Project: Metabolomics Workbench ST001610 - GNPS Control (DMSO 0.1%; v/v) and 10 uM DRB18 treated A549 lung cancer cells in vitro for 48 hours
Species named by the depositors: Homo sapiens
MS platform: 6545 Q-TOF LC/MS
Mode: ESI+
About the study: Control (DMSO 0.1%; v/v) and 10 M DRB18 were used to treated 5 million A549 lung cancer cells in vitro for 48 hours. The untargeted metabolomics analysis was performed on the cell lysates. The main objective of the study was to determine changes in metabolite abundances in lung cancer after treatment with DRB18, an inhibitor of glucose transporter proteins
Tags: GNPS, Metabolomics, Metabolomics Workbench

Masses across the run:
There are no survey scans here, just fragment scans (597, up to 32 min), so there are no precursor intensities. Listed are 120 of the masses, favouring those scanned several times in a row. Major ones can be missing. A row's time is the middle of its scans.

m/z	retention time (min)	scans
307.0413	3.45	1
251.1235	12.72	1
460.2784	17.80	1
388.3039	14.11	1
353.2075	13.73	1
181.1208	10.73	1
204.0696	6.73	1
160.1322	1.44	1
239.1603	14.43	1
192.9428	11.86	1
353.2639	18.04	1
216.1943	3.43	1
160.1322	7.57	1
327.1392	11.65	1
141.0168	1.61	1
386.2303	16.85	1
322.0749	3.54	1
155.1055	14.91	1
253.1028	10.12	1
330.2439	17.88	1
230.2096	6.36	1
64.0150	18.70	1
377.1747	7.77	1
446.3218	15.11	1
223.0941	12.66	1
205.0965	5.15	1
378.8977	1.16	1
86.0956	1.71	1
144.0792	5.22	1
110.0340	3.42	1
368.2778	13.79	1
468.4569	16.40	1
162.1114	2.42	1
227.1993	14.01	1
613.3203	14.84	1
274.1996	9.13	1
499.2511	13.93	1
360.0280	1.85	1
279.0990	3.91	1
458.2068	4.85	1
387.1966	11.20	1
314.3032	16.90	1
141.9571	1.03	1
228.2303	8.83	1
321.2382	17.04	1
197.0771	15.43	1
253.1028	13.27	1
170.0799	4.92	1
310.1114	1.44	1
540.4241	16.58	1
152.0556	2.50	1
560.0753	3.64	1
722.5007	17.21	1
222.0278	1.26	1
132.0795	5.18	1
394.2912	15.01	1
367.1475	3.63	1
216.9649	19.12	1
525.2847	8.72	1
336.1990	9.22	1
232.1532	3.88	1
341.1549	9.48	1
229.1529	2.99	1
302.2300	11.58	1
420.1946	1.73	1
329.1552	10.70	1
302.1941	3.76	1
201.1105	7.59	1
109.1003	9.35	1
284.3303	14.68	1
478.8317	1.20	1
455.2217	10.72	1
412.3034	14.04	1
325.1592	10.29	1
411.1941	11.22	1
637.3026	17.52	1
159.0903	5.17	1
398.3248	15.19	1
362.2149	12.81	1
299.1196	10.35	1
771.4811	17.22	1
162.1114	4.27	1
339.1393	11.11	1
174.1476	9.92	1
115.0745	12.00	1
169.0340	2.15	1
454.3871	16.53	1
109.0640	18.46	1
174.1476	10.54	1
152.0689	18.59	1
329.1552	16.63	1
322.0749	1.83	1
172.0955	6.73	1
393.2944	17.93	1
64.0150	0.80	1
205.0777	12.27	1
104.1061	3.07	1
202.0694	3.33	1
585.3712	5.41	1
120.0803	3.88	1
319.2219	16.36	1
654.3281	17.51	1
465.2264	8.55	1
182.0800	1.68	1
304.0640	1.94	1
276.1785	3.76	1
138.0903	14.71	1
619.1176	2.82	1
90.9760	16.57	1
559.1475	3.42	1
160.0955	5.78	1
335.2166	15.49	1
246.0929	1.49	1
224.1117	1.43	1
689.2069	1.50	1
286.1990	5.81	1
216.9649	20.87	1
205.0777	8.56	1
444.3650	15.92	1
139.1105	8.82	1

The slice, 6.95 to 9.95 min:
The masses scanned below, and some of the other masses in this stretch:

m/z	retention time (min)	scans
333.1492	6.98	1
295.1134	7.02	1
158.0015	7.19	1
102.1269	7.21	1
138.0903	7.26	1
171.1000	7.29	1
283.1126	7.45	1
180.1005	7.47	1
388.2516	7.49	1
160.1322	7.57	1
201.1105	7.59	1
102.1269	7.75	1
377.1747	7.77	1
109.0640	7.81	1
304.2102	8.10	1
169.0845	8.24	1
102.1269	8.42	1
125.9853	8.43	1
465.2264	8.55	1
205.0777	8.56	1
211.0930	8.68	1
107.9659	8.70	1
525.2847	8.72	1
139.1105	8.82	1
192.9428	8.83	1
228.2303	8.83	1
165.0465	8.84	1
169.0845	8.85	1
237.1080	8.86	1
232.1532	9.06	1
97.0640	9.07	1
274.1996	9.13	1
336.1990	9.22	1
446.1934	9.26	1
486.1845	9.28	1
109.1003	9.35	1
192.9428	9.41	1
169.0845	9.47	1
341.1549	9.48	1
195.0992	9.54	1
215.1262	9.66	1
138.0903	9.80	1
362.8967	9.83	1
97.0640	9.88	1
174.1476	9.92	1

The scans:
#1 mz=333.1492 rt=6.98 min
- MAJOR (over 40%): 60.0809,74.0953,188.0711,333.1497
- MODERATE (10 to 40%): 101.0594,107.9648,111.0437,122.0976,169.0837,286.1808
Small ions: 74.0953 C4H12N+, 60.0809 C3H10N+. No formula scored well. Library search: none.

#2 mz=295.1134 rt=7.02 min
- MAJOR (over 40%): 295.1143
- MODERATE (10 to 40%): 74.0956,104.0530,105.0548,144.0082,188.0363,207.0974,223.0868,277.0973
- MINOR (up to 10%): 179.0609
Small ions: 74.0956 C4H12N+. Tentative formulas, best first: C11H23N2O3S2+ 0.12. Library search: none.

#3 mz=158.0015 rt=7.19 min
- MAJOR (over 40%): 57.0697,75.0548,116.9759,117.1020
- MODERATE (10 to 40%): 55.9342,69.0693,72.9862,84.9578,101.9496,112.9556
No formula scored well. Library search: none.

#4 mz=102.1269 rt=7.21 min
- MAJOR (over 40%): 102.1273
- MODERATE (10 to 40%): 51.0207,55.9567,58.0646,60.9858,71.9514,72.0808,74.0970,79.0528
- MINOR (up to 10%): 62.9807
C6H16N+; most likely C6H15N as [M+H]+. No structure assigned.

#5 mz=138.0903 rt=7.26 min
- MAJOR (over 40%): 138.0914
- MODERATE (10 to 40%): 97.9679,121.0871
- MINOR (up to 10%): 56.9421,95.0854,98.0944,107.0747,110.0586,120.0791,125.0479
C8H12NO+; most likely C8H11NO as [M+H]+. No structure assigned.

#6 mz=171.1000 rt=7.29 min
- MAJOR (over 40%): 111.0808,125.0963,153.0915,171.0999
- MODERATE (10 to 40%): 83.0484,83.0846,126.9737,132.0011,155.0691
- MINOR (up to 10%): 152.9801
C9H15O3+; most likely C9H14O3 as [M+H]+. No structure assigned. Confidence 0.83.
Peaks: 83.0484 C5H7O+ | 83.0846 C6H11+ | 111.0808 C7H11O+ | 125.0963 C8H13O+ | 153.0915 C9H13O2+ | 155.0691 C8H11O3+ | 171.0999 C9H15O3+ (precursor)

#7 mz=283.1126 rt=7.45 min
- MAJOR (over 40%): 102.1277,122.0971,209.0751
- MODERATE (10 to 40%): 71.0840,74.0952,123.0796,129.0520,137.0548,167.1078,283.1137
Best ion formula, uncertain: C12H20NaO6+. Much of the strong signal is not assigned to this ion.

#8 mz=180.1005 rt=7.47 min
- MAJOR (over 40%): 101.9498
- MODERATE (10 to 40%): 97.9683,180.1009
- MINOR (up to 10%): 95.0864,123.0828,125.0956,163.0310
Best ion formula, uncertain: C10H14NO2+. This spectrum alone may not be enough to confirm it. Much of the strong signal is not assigned to this ion.

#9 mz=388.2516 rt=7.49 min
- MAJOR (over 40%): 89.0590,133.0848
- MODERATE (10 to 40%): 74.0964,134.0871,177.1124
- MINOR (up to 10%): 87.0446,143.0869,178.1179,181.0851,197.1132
[M+NH4]+ of C16H34O9, probably Octaethylene glycol, OCCOCCOCCOCCOCCOCCOCCOCCO. Confidence 0.82. Class: Organooxygen compounds.
Possible structures for C16H34O9 [M+NH4]+ (probability): 0.82 Octaethylene glycol, OCCOCCOCCOCCOCCOCCOCCOCCO | 0.18 something else
Peaks: 87.0446 C4H7O2+ | 89.0590 C4H9O2+ from *CCOCCO | 133.0848 C6H13O3+ from *CCOCCOCCO | 177.1124 C8H17O4+ from *CCOCCOCCOCCO | 181.0851 C10H13O3+

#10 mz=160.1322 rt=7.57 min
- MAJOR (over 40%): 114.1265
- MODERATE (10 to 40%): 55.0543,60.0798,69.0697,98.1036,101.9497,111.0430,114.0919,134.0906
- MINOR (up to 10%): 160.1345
Composition C8H18NO2+; not identified further. Confidence 1.00. Class: Carboxylic acids and derivatives.
Peaks: 55.0543 C4H7+ | 60.0798 C3H10N+ | 69.0697 C5H9+ | 114.0919 C6H12NO+ | 114.1265 C7H16N+ | 160.1345 C8H18NO2+ (precursor)

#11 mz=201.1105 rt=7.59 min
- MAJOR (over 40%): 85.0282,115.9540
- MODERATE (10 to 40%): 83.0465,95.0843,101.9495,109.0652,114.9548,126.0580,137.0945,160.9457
Mass differences fit CH2O2 + H2O to 137.0945. Small ions: 85.0282 C4H5O2+. No formula scored well. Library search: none.

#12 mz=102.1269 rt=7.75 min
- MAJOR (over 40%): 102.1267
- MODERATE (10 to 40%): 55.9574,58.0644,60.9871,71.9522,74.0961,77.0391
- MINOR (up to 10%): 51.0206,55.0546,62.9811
C6H16N+; most likely C6H15N as [M+H]+. No structure assigned.

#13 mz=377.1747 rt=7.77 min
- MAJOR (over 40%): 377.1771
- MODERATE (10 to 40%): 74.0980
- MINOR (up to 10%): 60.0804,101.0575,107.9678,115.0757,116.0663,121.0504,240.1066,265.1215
Small ions: 115.0757 C6H11O2+, 60.0804 C3H10N+. No formula scored well. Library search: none.

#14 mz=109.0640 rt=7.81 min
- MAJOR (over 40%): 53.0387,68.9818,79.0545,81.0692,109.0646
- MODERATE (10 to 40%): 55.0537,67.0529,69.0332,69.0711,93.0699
Mass differences fit CO to 81.0692, CH2O to 79.0545, C2H2O to 67.0529. Small ions: 93.0699 C7H9+, 81.0692 C6H9+, 79.0545 C6H7+, 55.0537 C4H7+, 53.0387 C4H5+. No formula scored well. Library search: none.

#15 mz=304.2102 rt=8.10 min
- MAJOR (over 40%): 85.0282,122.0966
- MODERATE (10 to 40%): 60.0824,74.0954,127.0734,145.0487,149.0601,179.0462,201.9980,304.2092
acylcarnitine; CAR 8:0;O; C15H29NO5; [M+H]+.
Peaks: 74.0954 C4H12N+ | 85.0282 C4H5O2+ | 122.0966 C8H12N+ | 145.0487 C6H9O4+ | 149.0601 C9H9O2+ | 304.2092 C15H30NO5+ (precursor)

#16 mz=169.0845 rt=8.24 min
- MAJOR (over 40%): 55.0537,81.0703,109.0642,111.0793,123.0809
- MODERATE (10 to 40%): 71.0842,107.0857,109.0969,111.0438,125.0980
C9H13O3+; most likely C9H12O3 as [M+H]+. No structure assigned. Confidence 0.77.
Peaks: 55.0537 C4H7+ | 71.0842 C5H11+ | 81.0703 C6H9+ | 107.0857 C8H11+ | 109.0642 C7H9O+ | 111.0438 C6H7O2+ | 111.0793 C7H11O+ | 123.0809 C8H11O+

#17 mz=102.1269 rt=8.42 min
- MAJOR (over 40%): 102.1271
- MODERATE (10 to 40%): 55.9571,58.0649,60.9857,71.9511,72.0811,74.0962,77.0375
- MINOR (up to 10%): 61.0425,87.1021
C6H16N+; most likely C6H15N as [M+H]+. No structure assigned.

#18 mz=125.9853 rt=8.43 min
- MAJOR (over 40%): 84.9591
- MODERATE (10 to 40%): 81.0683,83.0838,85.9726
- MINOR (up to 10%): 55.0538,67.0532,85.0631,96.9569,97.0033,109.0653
No formula scored well. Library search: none.

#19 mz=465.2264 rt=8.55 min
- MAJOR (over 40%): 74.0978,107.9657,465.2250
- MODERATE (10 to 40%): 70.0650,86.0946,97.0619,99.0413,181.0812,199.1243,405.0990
Small ions: 70.0650 C4H8N+. No formula scored well. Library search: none.

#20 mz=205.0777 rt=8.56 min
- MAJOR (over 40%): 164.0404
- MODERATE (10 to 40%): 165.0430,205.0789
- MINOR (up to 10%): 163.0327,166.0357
C11H13N2S+; most likely C11H12N2S as [M+H]+. No structure assigned. Confidence 0.77.
Possible structures for C11H12N2S [M+H]+ (probability): 0.21 1-methyl-2-prop-2-enylsulfanylbenzimidazole, C=CCSc1nc2ccccc2n1C | 0.79 something else
Peaks: 163.0327 C8H7N2S+ | 164.0404 C8H8N2S+• | 205.0789 C11H13N2S+ (precursor)

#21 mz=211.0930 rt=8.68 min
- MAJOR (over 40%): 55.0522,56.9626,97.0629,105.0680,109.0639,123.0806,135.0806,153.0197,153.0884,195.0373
C9H16NaO4+; most likely C9H16O4 as [M+Na]+. No structure assigned. Much of the strong signal is not assigned to this ion.

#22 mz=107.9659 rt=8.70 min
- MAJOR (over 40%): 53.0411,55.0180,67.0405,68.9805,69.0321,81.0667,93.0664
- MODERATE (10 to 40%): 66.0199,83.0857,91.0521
No formula scored well. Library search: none.

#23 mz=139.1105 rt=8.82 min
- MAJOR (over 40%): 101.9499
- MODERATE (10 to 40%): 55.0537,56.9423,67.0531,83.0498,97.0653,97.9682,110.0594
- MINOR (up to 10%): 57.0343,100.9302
Best ion formula, uncertain: C9H15O+. Much of the strong signal is not assigned to this ion.

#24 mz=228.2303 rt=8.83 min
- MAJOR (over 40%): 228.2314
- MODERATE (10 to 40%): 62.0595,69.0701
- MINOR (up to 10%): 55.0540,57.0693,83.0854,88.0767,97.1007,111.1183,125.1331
C14H30NO+; most likely C14H29NO as [M+H]+. No structure assigned. Confidence 0.94.
Peaks: 55.0540 C4H7+ | 57.0693 C4H9+ | 62.0595 C2H8NO+ | 69.0701 C5H9+ | 83.0854 C6H11+ | 97.1007 C7H13+ | 125.1331 C9H17+ | 228.2314 C14H30NO+ (precursor)

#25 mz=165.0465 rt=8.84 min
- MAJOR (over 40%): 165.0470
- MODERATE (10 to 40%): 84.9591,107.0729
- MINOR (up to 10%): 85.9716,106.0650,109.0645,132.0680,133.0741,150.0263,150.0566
C8H9N2S+; most likely C8H8N2S as [M+H]+. No structure assigned.

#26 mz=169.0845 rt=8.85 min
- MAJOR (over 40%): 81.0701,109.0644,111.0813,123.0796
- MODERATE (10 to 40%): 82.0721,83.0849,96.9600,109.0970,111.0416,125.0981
C9H13O3+; most likely C9H12O3 as [M+H]+. No structure assigned.

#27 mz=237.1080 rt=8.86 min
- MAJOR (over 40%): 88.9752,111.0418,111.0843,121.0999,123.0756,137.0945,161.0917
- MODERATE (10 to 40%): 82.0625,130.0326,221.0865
Best ion formula, uncertain: C11H18NaO4+. This spectrum alone may not be enough to confirm it. Much of the strong signal is not assigned to this ion.

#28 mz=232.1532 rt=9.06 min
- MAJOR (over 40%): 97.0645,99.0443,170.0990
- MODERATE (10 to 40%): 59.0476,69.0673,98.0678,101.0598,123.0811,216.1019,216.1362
Best ion formula, uncertain: C11H22NO4+. Confidence 0.89.
Peaks: 97.0645 C6H9O+ | 99.0443 C5H7O2+ | 101.0598 C5H9O2+ | 123.0811 C8H11O+

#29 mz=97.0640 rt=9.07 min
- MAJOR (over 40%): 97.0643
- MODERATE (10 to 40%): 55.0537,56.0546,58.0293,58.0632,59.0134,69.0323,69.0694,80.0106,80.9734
Best ion formula, uncertain: C6H9O+.

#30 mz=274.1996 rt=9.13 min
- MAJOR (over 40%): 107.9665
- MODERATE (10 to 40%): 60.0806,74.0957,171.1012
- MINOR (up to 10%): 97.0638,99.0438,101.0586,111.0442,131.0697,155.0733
Small ions: 74.0957 C4H12N+, 60.0806 C3H10N+. No formula scored well. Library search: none.

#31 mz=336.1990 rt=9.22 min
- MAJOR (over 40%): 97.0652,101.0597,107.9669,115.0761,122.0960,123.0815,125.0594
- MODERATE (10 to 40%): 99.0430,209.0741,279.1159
Best ion formula, uncertain: C15H30NO7+. This spectrum alone may not be enough to confirm it.

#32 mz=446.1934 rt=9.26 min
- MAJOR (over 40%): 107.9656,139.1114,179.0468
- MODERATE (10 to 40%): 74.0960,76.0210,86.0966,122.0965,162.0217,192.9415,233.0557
Best ion formula, uncertain: C19H32N3O7S+. Confidence 0.57. Class: Carboxylic acids and derivatives.
Peaks: 74.0960 C4H12N+ | 76.0210 C2H6NS+ | 86.0966 C5H12N+ | 122.0965 C8H12N+ | 139.1114 C9H15O+ | 162.0217 C5H8NO3S+ | 233.0557 C11H9N2O4+

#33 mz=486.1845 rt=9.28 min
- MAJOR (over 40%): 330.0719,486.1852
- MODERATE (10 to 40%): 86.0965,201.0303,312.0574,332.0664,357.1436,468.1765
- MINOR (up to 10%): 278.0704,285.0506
Best ion formula, uncertain: C19H33N3NaO8S+. Confidence 0.57. Class: Carboxylic acids and derivatives.
Possible structures for C19H33N3O8S [M+Na]+ (probability): 0.14 GSHNA, CCCCCC1OC(O)CC1SCC(NC(=O)CCC(N)C(=O)O)C(=O)NCC(=O)O | 0.10 4-hydroxynonenal glutathione, CCCCCC(O)C(CC=O)SCC(NC(=O)CCC(N)C(=O)O)C(=O)NCC(=O)O | 0.03 CCCCCC(O)C=CC(O)NC(CCC(=O)NC(CS)C(=O)NCC(=O)O)C(=O)O | 0.73 something else
Peaks: 86.0965 C5H12N+ | 285.0506 C9H14N2NaO5S+ | 330.0719 C10H17N3NaO6S+ | 332.0664 C12H16N2O7S+• | 357.1436 C14H26N2NaO5S+ | 468.1765 C19H31N3NaO7S+ | 486.1852 C19H33N3NaO8S+ (precursor)

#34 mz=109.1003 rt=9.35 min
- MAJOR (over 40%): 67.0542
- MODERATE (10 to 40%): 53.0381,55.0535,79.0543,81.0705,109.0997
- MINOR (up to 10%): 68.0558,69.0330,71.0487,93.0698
Best ion formula, uncertain: C8H13+. This spectrum alone may not be enough to confirm it. Confidence 0.73.
Peaks: 53.0381 C4H5+ | 55.0535 C4H7+ | 67.0542 C5H7+ | 79.0543 C6H7+ | 81.0705 C6H9+ | 93.0698 C7H9+ | 109.0997 C8H13+ (precursor)

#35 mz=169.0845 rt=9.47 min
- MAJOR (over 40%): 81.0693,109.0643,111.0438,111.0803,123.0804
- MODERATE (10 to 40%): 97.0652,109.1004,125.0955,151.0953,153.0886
C9H13O3+; most likely C9H12O3 as [M+H]+. No structure assigned. Confidence 0.85.
Peaks: 81.0693 C6H9+ | 97.0652 C6H9O+ | 109.0643 C7H9O+ | 111.0438 C6H7O2+ | 111.0803 C7H11O+ | 123.0804 C8H11O+ | 125.0955 C8H13O+

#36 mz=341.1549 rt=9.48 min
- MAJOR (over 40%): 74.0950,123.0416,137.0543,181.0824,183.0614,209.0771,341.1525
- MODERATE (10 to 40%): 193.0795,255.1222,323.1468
Mass differences fit H2O to 323.1468. No formula scored well. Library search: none.

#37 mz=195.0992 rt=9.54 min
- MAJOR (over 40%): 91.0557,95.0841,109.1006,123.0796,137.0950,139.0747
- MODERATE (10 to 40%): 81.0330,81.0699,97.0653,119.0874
Mass differences fit C3H2O3 to 109.1006. Small ions: 109.1006 C8H13+, 97.0653 C6H9O+, 81.0699 C6H9+. No formula scored well. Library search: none.

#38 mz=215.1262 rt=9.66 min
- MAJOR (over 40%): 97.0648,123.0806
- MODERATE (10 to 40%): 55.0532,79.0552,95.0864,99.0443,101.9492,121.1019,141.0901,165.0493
Composition C11H19O4+; not identified further.

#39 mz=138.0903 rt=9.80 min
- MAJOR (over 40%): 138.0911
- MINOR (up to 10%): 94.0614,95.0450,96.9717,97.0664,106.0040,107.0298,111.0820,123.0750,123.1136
Best ion formula, uncertain: C8H12NO+.

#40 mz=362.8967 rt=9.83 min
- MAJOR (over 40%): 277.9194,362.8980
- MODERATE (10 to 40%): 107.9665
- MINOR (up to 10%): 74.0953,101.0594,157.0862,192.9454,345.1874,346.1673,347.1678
Small ions: 157.0862 C8H13O3+, 74.0953 C4H12N+. No formula scored well. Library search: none.

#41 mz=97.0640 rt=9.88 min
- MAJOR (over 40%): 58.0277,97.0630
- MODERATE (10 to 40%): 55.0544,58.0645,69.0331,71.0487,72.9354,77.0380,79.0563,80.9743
Composition C6H9O+; not identified further. May be an in-source fragment. Much of the strong signal is not assigned to this ion.

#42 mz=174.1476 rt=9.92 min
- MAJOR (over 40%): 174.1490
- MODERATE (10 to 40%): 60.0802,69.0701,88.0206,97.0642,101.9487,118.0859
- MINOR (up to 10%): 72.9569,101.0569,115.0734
Composition C9H20NO2+; not identified further.

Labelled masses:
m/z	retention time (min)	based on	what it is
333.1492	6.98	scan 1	unlabelled
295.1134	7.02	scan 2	unlabelled
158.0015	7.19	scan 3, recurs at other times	unlabelled (perhaps background, or a peak's tail)
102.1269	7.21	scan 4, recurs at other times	probably C6H15N [M+H]+ (perhaps background, or a peak's tail)
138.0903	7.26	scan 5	probably C8H11NO [M+H]+
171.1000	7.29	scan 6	probably C9H14O3 [M+H]+
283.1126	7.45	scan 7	tentatively C12H20NaO6+ (the spectrum may be mixed)
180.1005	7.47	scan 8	tentatively C10H14NO2+ (the spectrum may be mixed)
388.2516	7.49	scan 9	likely Octaethylene glycol, C16H34O9 [M+NH4]+, usually a lab contaminant
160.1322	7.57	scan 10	C8H18NO2+
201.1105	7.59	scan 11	unlabelled
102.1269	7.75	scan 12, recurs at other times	probably C6H15N [M+H]+ (perhaps background, or a peak's tail)
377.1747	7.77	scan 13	unlabelled
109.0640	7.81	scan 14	unlabelled
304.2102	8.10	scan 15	CAR 8:0;O, C15H29NO5 [M+H]+
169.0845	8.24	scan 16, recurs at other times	probably C9H12O3 [M+H]+ (perhaps background, or a peak's tail)
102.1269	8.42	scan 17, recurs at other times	probably C6H15N [M+H]+ (perhaps background, or a peak's tail)
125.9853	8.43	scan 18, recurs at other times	unlabelled (perhaps background, or a peak's tail)
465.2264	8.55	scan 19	unlabelled
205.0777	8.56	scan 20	probably C11H12N2S [M+H]+
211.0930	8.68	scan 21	probably C9H16O4 [M+Na]+ (the spectrum may be mixed)
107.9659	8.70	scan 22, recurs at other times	unlabelled (perhaps background, or a peak's tail)
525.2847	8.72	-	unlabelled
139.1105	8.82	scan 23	tentatively C9H15O+ (the spectrum may be mixed)
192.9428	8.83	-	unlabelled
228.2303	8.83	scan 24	probably C14H29NO [M+H]+
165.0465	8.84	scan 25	probably C8H8N2S [M+H]+
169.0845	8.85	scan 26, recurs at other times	probably C9H12O3 [M+H]+ (perhaps background, or a peak's tail)
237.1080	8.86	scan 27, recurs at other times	tentatively C11H18NaO4+ (the spectrum may be mixed) (perhaps background, or a peak's tail)
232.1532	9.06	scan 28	tentatively C11H22NO4+
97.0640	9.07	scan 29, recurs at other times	tentatively C6H9O+ (perhaps background, or a peak's tail)
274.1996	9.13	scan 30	unlabelled
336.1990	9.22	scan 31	tentatively C15H30NO7+
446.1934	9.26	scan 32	tentatively C19H32N3O7S+
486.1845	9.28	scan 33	tentatively C19H33N3NaO8S+
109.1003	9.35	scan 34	tentatively C8H13+
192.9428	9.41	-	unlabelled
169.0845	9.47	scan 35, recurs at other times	probably C9H12O3 [M+H]+ (perhaps background, or a peak's tail)
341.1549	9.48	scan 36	unlabelled
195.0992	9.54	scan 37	unlabelled
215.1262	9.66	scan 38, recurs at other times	probably C11H19O4+ (perhaps background, or a peak's tail)
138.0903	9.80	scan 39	tentatively C8H12NO+
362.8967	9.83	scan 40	unlabelled
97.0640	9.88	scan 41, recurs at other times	probably C6H9O+ (the spectrum may be mixed) (perhaps background, or a peak's tail)
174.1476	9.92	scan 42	probably C9H20NO2+